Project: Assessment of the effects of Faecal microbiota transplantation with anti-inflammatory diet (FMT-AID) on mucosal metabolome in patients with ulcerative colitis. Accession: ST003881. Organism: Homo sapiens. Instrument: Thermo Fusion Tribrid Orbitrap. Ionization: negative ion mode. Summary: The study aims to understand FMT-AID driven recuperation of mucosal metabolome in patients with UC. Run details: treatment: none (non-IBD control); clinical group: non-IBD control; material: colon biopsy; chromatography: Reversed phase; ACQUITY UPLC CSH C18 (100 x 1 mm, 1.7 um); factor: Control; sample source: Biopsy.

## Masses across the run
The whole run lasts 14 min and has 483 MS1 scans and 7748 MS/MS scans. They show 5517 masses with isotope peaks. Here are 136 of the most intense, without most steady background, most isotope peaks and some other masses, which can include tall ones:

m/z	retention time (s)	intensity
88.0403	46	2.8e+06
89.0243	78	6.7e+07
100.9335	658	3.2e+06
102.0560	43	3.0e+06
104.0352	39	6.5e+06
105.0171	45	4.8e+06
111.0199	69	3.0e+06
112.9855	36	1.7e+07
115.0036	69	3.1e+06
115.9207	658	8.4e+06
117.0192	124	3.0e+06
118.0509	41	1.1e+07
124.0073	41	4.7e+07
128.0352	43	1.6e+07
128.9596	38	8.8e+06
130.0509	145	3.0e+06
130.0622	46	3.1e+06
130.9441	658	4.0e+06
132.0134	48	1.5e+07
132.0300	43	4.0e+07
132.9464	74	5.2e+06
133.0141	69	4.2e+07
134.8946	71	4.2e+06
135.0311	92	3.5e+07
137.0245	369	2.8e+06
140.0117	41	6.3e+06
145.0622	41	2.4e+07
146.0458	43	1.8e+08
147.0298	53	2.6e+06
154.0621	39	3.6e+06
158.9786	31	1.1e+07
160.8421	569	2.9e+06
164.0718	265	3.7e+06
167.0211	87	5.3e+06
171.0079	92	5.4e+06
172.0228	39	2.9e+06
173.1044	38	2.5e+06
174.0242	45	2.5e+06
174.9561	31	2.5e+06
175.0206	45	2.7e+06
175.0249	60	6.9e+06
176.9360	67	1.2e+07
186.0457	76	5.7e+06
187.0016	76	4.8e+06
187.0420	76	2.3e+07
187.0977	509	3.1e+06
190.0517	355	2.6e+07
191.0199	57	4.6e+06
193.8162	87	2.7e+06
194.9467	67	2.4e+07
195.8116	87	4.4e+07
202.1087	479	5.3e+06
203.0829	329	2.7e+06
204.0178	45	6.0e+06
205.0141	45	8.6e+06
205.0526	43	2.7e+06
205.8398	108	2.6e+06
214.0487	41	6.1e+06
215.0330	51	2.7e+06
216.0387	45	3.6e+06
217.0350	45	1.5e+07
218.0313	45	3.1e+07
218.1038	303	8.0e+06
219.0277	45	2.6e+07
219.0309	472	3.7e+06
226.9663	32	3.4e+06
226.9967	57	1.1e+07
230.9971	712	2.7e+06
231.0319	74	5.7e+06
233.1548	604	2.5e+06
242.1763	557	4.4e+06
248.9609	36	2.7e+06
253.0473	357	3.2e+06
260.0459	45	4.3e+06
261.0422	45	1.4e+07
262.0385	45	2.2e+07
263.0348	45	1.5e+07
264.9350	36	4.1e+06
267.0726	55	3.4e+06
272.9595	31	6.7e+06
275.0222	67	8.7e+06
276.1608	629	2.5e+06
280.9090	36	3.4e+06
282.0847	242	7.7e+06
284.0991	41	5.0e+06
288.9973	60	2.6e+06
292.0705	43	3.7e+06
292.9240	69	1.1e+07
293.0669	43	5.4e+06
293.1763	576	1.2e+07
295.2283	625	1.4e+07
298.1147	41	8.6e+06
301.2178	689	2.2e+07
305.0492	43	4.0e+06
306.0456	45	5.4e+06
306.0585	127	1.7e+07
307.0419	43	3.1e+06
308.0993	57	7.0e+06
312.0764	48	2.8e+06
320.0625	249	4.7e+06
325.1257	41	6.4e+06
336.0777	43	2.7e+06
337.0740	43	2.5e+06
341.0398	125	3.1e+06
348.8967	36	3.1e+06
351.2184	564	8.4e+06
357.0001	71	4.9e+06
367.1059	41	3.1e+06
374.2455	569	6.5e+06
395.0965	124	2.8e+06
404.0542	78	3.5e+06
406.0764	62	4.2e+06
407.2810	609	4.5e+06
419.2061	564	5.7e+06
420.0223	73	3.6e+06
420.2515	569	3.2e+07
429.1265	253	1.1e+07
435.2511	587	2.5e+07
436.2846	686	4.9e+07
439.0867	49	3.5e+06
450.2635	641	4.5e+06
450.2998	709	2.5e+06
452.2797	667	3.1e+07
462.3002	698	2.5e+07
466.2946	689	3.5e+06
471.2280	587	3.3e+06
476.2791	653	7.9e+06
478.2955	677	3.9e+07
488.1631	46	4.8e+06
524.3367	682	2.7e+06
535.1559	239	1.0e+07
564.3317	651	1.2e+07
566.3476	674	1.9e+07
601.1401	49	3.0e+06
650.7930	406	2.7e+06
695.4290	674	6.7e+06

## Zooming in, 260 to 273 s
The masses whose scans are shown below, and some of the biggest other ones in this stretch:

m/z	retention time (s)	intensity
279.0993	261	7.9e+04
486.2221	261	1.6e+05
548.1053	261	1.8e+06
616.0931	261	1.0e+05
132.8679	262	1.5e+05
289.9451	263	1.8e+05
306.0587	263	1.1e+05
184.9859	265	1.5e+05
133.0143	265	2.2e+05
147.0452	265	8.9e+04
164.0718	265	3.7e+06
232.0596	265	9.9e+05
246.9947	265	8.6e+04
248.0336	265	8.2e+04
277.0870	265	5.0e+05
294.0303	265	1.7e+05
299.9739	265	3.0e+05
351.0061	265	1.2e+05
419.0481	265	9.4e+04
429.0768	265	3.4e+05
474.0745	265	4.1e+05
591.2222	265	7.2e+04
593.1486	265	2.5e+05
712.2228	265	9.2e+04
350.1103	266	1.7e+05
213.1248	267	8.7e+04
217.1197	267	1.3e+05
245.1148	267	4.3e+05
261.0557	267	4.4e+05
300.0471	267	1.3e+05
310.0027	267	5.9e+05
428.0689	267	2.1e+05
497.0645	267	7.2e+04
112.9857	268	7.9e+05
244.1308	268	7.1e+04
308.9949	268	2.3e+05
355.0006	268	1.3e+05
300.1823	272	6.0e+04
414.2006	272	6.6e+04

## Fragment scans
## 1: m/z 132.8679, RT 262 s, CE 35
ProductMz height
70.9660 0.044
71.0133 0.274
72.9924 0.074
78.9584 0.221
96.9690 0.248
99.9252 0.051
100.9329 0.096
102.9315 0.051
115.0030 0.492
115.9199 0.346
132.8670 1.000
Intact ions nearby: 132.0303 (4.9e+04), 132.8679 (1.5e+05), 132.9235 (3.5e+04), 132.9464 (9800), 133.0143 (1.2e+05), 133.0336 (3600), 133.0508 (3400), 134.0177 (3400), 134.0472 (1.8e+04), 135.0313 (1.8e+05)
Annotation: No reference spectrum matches. Formula: undetermined. The spectrum may be mixed.

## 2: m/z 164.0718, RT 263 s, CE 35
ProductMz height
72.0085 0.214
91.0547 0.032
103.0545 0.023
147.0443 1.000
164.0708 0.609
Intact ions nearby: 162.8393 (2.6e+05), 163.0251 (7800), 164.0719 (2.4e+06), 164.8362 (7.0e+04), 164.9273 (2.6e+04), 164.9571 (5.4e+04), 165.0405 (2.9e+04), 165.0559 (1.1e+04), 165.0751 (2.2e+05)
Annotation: Best structure, with high confidence: Phenylalanine, NC(Cc1ccccc1)C(=O)O (C9H11NO2, [M-H]-). Confidence 0.97.
Possible structures for C9H11NO2 [M-H]- (probability):
  Phenylalanine, NC(Cc1ccccc1)C(=O)O: 0.97
  none of these: 0.03
Annotated peaks:
  72.0085 C2H2NO2- loss of C7H8
  147.0443 C9H7O2- loss of NH3
  164.0708 precursor

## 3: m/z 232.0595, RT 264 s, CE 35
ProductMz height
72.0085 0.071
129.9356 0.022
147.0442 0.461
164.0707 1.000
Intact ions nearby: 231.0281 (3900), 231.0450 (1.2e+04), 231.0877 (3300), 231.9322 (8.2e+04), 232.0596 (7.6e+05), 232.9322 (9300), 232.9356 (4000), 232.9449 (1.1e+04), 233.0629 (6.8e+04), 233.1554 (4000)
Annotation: Comes out with scan 2, and the two masses fit one molecule, C9H11NO2, as [M-H]- there and [M-H+HCOONa]- here. Best structure, with high confidence: Phenylalanine, NC(Cc1ccccc1)C(=O)O (C9H11NO2, [M-H+HCOONa]-). This ion alone may not settle the call. Confidence 0.92.
Annotated peaks:
  72.0085 C2H2NO2- loss of C8H9NaO2
  147.0442 C9H7O2- (piece *C(Cc1ccccc1)C(=O)O)
  164.0707 C9H10NO2- loss of CHNaO2

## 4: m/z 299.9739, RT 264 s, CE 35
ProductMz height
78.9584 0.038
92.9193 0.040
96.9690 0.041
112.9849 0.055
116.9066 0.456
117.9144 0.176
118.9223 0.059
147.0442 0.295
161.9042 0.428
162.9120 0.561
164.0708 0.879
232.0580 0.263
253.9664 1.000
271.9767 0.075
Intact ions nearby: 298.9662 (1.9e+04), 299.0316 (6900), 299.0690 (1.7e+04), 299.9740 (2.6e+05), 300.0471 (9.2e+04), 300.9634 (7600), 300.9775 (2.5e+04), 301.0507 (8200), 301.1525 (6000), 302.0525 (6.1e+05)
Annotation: Likely inorganic or metal-containing ion. Confidence 0.80.

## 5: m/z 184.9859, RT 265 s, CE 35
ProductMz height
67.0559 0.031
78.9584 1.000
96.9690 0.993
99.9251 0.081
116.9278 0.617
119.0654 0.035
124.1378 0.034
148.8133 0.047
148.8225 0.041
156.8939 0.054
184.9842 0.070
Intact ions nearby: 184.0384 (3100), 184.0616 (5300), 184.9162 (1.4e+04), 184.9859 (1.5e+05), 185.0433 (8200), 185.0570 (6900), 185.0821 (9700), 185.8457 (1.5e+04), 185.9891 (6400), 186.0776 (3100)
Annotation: Ion formula C3H6O7P-; adduct and structure open. Confidence 1.00.
Annotated peaks:
  78.9584 O3P- loss of C3H6O4
  96.9690 H2O4P- loss of C3H4O3
  184.9842 precursor

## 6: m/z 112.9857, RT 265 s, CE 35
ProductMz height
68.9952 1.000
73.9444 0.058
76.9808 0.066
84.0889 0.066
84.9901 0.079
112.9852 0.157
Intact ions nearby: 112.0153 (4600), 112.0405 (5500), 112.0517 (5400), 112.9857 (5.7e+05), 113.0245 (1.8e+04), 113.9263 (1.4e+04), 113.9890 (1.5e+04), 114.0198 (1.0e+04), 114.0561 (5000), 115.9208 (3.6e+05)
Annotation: C2F3O2-; most likely C2HF3O2 as [M-H]-. No structure assigned. Confidence 0.99. Class: Carboxylic acids and derivatives.
Possible structures for C2HF3O2 [M-H]- (probability):
  Trifluoroacetic acid, O=C(O)C(F)(F)F: 0.41
  2,2-difluoro-2-hydroxyacetyl fluoride, O=C(F)C(O)(F)F: 0.15
  difluoromethyl carbonofluoridate, O=C(F)OC(F)F: 0.04
  none of these: 0.40
Annotated peaks:
  68.9952 CF3- loss of CO2
  84.9901 CF3O- loss of CO
  112.9852 precursor

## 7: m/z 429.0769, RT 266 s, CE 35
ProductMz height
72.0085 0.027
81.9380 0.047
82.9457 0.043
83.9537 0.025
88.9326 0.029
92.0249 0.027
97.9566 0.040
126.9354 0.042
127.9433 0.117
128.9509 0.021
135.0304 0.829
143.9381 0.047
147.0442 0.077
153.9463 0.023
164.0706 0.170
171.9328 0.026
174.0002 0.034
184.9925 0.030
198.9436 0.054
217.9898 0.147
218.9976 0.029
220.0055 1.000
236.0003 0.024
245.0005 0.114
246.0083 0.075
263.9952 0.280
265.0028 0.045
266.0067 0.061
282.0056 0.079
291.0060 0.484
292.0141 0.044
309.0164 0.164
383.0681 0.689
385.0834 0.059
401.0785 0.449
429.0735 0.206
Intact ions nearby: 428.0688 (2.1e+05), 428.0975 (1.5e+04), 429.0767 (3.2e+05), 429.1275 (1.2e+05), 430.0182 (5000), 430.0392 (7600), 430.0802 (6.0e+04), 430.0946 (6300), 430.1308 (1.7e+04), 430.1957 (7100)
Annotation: Tentative composition C14H16F3N2O10-. This ion alone may not settle the call. Confidence 0.57.
Annotated peaks:
  147.0442 C9H7O2-
  164.0706 C9H10NO2-
  383.0681 C13H14F3N2O8- loss of CH2O2
  385.0834 C13H16F3N2O8- loss of CO2
  401.0785 C13H16F3N2O9- loss of CO
  429.0735 precursor

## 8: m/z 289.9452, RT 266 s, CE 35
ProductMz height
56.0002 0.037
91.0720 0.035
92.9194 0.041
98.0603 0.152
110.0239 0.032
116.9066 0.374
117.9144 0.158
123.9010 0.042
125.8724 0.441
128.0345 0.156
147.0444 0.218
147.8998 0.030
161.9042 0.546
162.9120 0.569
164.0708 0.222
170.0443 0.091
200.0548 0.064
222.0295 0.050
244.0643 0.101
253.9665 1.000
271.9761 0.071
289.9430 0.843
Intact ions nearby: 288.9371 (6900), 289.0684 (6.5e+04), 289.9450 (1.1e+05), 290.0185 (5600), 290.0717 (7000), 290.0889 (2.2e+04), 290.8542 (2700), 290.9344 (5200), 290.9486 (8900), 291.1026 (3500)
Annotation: Likely inorganic or metal-containing ion. Confidence 0.80.

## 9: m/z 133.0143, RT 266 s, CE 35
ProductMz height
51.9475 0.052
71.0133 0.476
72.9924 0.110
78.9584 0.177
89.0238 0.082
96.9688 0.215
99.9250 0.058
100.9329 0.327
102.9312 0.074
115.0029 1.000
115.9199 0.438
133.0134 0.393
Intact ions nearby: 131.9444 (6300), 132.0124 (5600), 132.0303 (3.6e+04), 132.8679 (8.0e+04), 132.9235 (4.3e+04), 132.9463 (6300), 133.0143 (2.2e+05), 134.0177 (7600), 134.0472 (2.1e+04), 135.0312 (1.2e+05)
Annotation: Ion formula C4H5O5-; adduct and structure open. Confidence 1.00.
Annotated peaks:
  71.0133 C3H3O2- loss of CH2O3
  72.9924 C2HO3- loss of C2H4O2
  89.0238 C3H5O3- loss of CO2
  115.0029 C4H3O4- loss of H2O
  133.0134 precursor

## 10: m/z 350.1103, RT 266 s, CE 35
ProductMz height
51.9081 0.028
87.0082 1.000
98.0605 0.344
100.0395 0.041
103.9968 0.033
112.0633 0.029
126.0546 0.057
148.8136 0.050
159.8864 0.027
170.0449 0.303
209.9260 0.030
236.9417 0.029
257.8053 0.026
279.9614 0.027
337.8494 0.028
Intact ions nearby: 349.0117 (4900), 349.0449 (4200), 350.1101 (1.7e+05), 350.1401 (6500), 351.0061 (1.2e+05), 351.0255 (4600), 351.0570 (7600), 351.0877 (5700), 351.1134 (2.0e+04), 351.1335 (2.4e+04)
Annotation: C13H20NO10-; most likely C13H21NO10 as [M-H]-. No structure assigned. Confidence 0.93.
Possible structures for C13H21NO10 [M-H]- (probability):
  N-Acetyl-9-O-acetylneuraminic acid, CC(=O)NC1C(O)CC(O)(C(=O)O)OC1C(O)C(O)COC(C)=O: 0.47
  7-O-Acetyl-N-acetylneuraminic acid, CC(=O)NC1C(O)CC(O)(C(=O)O)OC1C(OC(C)=O)C(O)CO: 0.10
  CC(=O)NC(C(O)CC(=O)C(=O)O)C(O)C(O)C(O)COC(C)=O: 0.05
  CC(=O)NC1C(O)CC(O)(C(=O)O)OC1C(O)C(CO)OC(C)=O: 0.04
  CC(=O)NC1C(OC(C)=O)CC(O)(C(=O)O)OC1C(O)C(O)CO: 0.03
  none of these: 0.31
Annotated peaks:
  87.0082 C3H3O3-
  98.0605 C5H8NO-
  100.0395 C4H6NO2-
  126.0546 C6H8NO2-
  170.0449 C7H8NO4- loss of C6H12O6

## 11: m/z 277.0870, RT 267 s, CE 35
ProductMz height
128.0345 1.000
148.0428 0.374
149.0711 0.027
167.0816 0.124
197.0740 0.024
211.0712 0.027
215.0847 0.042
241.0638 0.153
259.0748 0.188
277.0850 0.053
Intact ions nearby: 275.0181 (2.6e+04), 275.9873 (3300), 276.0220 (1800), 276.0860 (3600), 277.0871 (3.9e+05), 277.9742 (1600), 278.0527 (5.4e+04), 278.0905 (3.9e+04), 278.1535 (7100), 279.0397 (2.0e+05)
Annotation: C10H18N2O5S, seen as [M-H]-. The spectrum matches gamma-Glutamylmethionine, C(N)(CCC(O)=NC(CCSC)C(=O)O)C(=O)O (MSI level 2).
Annotated peaks:
  128.0345 C5H6NO3- loss of C5H11NO2S
  148.0428 C5H10NO2S- loss of C5H7NO3
  149.0711 C8H9N2O-
  167.0816 C8H11N2O2- loss of C2H6O3S
  197.0740 C9H13N2OS- loss of CH4O4
  211.0712 C9H11N2O4-
  215.0847 C9H15N2O2S- loss of CH2O3
  241.0638 C10H13N2O3S- loss of 2 H2O
  259.0748 C10H15N2O4S- loss of H2O
  277.0850 precursor

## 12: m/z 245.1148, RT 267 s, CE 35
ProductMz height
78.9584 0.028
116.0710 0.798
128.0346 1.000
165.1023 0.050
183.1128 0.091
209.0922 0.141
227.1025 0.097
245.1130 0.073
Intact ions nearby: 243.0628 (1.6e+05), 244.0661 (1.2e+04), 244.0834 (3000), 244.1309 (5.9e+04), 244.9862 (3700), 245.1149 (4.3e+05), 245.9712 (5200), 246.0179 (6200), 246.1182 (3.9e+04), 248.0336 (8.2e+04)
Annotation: Ion formula C10H17N2O5-; adduct and structure open. Confidence 1.00. Class: Carboxylic acids and derivatives.
Annotated peaks:
  116.0710 C5H10NO2- loss of C5H7NO3
  128.0346 C5H6NO3- loss of C5H11NO2
  165.1023 C9H13N2O- loss of CH4O4
  183.1128 C9H15N2O2- loss of CH2O3
  209.0922 C10H13N2O3- loss of 2 H2O
  227.1025 C10H15N2O4- loss of H2O
  245.1130 precursor

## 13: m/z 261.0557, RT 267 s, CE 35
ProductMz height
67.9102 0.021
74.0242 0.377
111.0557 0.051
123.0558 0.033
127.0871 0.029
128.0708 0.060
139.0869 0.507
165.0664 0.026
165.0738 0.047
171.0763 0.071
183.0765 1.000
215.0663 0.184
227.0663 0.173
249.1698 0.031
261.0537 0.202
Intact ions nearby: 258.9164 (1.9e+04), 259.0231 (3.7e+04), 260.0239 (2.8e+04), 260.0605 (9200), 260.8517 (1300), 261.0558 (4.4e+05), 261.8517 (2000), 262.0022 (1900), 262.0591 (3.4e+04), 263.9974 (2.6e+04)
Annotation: C9H13N2O5S-; most likely C9H14N2O5S as [M-H]-. No structure assigned. Confidence 0.97.
Possible structures for C9H14N2O5S [M-H]- (probability):
  O=C(O)CNC(=O)C1CCSCC(C(=O)O)N1 (in silico): 0.14
  2-(1,3-thiazolidine-4-carbonylamino)pentanedioic acid, O=C(O)CCC(NC(=O)C1CSCN1)C(=O)O: 0.03
  none of these: 0.83
Annotated peaks:
  74.0242 C2H4NO2- loss of C7H9NO3S
  111.0557 C5H7N2O- loss of C4H6O4S
  128.0708 C6H10NO2- loss of C3H3NO3S
  139.0869 C7H11N2O- loss of C2H2O4S
  171.0763 C7H11N2O3- loss of C2H2O2S
  183.0765 C8H11N2O3- loss of CH2O2S
  215.0663 C8H11N2O5- loss of CH2S
  227.0663 C9H11N2O5- loss of H2S
  261.0537 precursor

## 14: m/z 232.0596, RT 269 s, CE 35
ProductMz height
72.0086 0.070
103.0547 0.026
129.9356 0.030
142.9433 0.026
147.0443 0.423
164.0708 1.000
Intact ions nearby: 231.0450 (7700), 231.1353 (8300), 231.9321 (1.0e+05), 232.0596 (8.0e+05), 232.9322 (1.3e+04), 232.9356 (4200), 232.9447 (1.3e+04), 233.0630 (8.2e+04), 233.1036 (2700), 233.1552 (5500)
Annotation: Comes out with scan 2, and together they fit one molecule, C9H11NO2, as [M-H]- there and [M-H+HCOONa]- here. Best structure, with high confidence: Phenylalanine, NC(Cc1ccccc1)C(=O)O (C9H11NO2, [M-H+HCOONa]-). This ion alone may not settle the call. Confidence 0.92.
Annotated peaks:
  72.0086 C2H2NO2- loss of C8H9NaO2
  147.0443 C9H7O2- (piece *C(Cc1ccccc1)C(=O)O)
  164.0708 C9H10NO2- loss of CHNaO2

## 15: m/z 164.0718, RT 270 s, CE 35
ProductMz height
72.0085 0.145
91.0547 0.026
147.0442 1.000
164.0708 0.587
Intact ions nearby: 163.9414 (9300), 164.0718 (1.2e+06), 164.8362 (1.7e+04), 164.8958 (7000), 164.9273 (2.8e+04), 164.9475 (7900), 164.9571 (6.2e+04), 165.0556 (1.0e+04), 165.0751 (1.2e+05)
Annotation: Best structure, with high confidence: Phenylalanine, NC(Cc1ccccc1)C(=O)O (C9H11NO2, [M-H]-). Confidence 0.97.
Possible structures for C9H11NO2 [M-H]- (probability):
  Phenylalanine, NC(Cc1ccccc1)C(=O)O: 0.97
  none of these: 0.03
Annotated peaks:
  72.0085 C2H2NO2- loss of C7H8
  147.0442 C9H7O2- loss of NH3
  164.0708 precursor

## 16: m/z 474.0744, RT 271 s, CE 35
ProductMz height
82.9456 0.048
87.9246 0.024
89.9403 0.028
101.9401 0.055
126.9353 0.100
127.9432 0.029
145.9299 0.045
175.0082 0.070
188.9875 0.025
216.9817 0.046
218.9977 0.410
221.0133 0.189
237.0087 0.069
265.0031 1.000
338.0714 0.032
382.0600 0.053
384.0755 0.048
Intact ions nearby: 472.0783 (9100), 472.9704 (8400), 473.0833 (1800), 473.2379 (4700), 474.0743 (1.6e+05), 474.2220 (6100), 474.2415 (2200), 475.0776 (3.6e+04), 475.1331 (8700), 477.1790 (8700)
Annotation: Formula only (level 4): ion C14H20NO17-; adduct uncertain.
Annotated peaks:
  382.0600 C12H16NO13- loss of C2H4O4
  384.0755 C12H18NO13- loss of C2H2O4

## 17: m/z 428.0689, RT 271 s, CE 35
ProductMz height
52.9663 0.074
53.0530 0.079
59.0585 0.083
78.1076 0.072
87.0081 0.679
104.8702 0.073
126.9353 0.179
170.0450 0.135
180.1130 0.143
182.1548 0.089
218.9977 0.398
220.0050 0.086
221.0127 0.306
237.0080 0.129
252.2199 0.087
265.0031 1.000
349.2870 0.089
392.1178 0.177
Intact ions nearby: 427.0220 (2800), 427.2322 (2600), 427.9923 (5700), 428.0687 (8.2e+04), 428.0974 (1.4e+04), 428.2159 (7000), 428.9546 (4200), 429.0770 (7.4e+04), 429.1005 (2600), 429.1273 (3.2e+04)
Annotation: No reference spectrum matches. Formula candidates: C19H20Cl2NO6- 0.10.

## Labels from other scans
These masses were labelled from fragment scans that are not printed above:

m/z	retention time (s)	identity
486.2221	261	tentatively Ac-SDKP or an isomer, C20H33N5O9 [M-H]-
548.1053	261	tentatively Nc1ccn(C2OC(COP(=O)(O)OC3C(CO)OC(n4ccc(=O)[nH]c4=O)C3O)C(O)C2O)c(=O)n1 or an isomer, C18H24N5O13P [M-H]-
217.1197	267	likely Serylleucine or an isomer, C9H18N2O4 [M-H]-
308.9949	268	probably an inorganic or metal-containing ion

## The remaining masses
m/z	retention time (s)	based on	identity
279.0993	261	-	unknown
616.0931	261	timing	probably [M-H+HCOONa]- of the molecule that gives 548.1053 (C18H24N5O13P)
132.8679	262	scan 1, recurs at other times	unknown (perhaps background, or a peak's tail)
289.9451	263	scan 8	probably an inorganic or metal-containing ion
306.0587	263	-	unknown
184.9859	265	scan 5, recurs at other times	C3H6O7P- (perhaps background, or a peak's tail)
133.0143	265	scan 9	C4H5O5-
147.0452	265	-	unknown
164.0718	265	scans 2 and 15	Phenylalanine, C9H11NO2 [M-H]-
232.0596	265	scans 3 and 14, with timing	probably [M-H+HCOONa]- of the molecule that gives 164.0718 (Phenylalanine)
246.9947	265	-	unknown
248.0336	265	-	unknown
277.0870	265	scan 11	putatively gamma-Glutamylmethionine, C10H18N2O5S [M-H]-
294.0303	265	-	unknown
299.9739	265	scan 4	probably an inorganic or metal-containing ion
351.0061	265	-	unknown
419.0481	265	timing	probably [M+Cl]- of the molecule that gives 429.0768 (tentatively C13H15F3N2O8)
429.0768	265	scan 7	tentatively C14H16F3N2O10-, which with 419.0481 and 497.0645 fits [M+HCOO]- of C13H15F3N2O8
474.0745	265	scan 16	C14H20NO17-
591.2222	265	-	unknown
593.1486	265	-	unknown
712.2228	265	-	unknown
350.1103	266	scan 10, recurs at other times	probably C13H21NO10 [M-H]- (perhaps background, or a peak's tail)
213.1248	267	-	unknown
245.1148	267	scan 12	C10H17N2O5-
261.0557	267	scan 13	probably C9H14N2O5S [M-H]-
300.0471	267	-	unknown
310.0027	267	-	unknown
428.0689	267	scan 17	unknown
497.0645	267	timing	probably [M+HCOO+HCOONa]- of the molecule that gives 429.0768 (tentatively C13H15F3N2O8)
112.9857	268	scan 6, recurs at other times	probably C2HF3O2 [M-H]- (perhaps background, or a peak's tail)
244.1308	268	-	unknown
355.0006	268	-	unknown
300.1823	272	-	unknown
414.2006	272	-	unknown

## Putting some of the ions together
- At 261 s, 2 masses probably come from one molecule, tentatively Nc1ccn(C2OC(COP(=O)(O)OC3C(CO)OC(n4ccc(=O)[nH]c4=O)C3O)C(O)C2O)c(=O)n1 or an isomer (C18H24N5O13P): 548.1053 [M-H]- and 616.0931 [M-H+HCOONa]-.
- At 265 s, 2 masses probably come from one molecule, Phenylalanine (C9H11NO2): 164.0718 [M-H]- and 232.0596 [M-H+HCOONa]-.
- At 265 s, 3 masses probably come from one molecule, C13H15F3N2O8: 429.0768 [M+HCOO]-, 419.0481 [M+Cl]- and 497.0645 [M+HCOO+HCOONa]-.